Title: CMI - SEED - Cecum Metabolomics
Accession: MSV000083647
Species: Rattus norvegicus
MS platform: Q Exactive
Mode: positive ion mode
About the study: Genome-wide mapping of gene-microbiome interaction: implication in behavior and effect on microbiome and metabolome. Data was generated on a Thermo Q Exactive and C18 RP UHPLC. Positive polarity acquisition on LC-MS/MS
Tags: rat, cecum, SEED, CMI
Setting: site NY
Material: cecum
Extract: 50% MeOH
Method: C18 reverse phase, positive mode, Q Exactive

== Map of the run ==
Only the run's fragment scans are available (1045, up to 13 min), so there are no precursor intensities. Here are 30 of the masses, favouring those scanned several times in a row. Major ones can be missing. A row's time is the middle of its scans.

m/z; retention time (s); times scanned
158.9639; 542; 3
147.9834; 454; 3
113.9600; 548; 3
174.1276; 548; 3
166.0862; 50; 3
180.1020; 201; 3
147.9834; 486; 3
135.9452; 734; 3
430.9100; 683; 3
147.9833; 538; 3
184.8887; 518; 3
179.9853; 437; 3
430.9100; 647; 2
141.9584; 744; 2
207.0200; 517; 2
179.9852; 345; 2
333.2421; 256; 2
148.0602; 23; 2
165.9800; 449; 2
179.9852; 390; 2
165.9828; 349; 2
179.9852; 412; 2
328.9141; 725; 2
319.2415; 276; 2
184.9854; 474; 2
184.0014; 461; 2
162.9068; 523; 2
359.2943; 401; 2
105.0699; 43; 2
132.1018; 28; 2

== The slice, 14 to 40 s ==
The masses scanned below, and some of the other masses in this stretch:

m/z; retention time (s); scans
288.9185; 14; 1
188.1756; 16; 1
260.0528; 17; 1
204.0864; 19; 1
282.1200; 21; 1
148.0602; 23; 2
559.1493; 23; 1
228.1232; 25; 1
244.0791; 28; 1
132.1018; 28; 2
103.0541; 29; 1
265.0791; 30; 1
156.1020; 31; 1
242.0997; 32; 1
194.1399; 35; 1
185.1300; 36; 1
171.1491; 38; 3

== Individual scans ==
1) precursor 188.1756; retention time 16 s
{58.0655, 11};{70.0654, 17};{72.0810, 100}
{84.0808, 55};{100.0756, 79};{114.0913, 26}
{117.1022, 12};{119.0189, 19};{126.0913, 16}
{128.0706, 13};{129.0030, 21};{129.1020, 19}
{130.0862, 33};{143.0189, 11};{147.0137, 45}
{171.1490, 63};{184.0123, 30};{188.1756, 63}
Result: C9H21N3O, [M+H]+: N1-Acetylspermidine or an isomer (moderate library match). CC(=O)NCCCNCCCCN.
Peak assignments: 58.0655 C3H8N+ (C6H14N2O lost) | 70.0654 C4H8N+ (C5H14N2O lost) | 72.0810 C4H10N+ (C5H12N2O lost) | 84.0808 C5H10N+ (C4H12N2O lost) | 100.0756 C5H10NO+ (C4H12N2 lost) | 114.0913 C6H12NO+ (C3H10N2 lost) | 117.1022 C5H13N2O+ (C4H9N lost) | 129.1020 C6H13N2O+ (C3H9N lost) | 171.1490 C9H19N2O+ (NH3 lost) | 188.1756 C9H22N3O+ (precursor)

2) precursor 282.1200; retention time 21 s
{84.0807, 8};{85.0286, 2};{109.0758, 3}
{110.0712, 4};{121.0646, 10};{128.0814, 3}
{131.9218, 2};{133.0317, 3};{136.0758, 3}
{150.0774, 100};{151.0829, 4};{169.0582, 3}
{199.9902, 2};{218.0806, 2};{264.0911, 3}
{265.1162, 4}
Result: Ion formula C11H16N5O4+; adduct and structure open. (p = 0.98).
Peak assignments: 84.0807 C5H10N+ (C6H6N4O4 lost) | 121.0646 C8H9O+ (C3H7N5O3 lost) | 150.0774 C6H8N5+ (C5H8O4 lost)

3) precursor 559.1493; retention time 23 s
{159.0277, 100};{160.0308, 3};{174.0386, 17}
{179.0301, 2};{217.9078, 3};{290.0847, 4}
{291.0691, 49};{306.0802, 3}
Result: Ion formula C20H24N8NaO10+; adduct and structure open. (p = 0.99)

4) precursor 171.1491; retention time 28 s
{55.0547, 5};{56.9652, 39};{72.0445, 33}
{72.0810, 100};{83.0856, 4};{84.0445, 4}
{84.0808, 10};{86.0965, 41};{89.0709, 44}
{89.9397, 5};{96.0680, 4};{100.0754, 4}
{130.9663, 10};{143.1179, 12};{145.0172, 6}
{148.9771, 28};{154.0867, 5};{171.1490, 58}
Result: Likely formula C9H18N2O ([M+H]+, ion C9H19N2O+). (p = 0.95).
Peak assignments: 55.0547 C4H7+ (C5H12N2O lost) | 72.0445 C3H6NO+ (C6H13N lost) | 72.0810 C4H10N+ (C5H9NO lost) | 83.0856 C6H11+ (C3H8N2O lost) | 84.0445 C4H6NO+ (C5H13N lost) | 84.0808 C5H10N+ (C4H9NO lost) | 86.0965 C5H12N+ (C4H7NO lost) | 89.0709 C3H9N2O+ (C6H10 lost) | 143.1179 C7H15N2O+ (C2H4 lost) | 171.1490 C9H19N2O+ (precursor)

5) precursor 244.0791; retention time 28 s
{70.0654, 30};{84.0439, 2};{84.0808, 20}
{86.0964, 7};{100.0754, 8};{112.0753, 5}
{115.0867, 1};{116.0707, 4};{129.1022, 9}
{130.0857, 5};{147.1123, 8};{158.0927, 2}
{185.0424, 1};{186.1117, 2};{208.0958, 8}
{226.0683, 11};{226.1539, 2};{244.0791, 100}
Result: Ion formula C8H15NNaO6+; adduct and structure open. Another ion of the same compound would help confirm this. (p = 0.96).
Peak assignments: 70.0654 C4H8N+ (C4H7NaO6 lost) | 84.0439 C4H6NO+ (C4H9NaO5 lost) | 84.0808 C5H10N+ (C3H5NaO6 lost) | 86.0964 C5H12N+ (C3H3NaO6 lost) | 100.0754 C5H10NO+ (C3H5NaO5 lost) | 112.0753 C6H10NO+ (C2H5NaO5 lost) | 116.0707 C5H10NO2+ (C3H5NaO4 lost) | 130.0857 C6H12NO2+ (C2H3NaO4 lost) | 185.0424 C6H10NaO5+ (C2H5NO lost) | 226.0683 C8H13NNaO5+ (H2O lost) | 244.0791 C8H15NNaO6+ (precursor)

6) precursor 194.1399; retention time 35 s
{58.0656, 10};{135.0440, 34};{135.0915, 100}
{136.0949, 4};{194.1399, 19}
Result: Likely formula C9H15N5 ([M+H]+, ion C9H16N5+). (p = 0.92).
Peak assignments: 58.0656 C3H8N+ (C6H8N4 lost) | 135.0915 C8H11N2+ (CH5N3 lost) | 194.1399 C9H16N5+ (precursor)

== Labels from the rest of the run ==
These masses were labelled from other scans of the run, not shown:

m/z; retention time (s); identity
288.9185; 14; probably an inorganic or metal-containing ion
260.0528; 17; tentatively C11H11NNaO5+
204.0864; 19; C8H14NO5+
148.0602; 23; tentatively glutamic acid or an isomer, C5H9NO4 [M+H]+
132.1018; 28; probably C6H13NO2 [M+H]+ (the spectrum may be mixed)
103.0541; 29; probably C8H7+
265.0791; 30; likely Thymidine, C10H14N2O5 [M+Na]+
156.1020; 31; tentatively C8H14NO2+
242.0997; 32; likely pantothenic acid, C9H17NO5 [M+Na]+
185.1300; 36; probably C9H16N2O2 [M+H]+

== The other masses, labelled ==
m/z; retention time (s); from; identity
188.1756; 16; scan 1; tentatively N1-Acetylspermidine or an isomer, C9H21N3O [M+H]+
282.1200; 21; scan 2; C11H16N5O4+
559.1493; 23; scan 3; C20H24N8NaO10+
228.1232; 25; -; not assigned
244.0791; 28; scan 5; probably C8H15NNaO6+
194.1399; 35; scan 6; probably C9H15N5 [M+H]+
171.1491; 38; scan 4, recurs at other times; probably C9H18N2O [M+H]+ (perhaps background, or a peak's tail)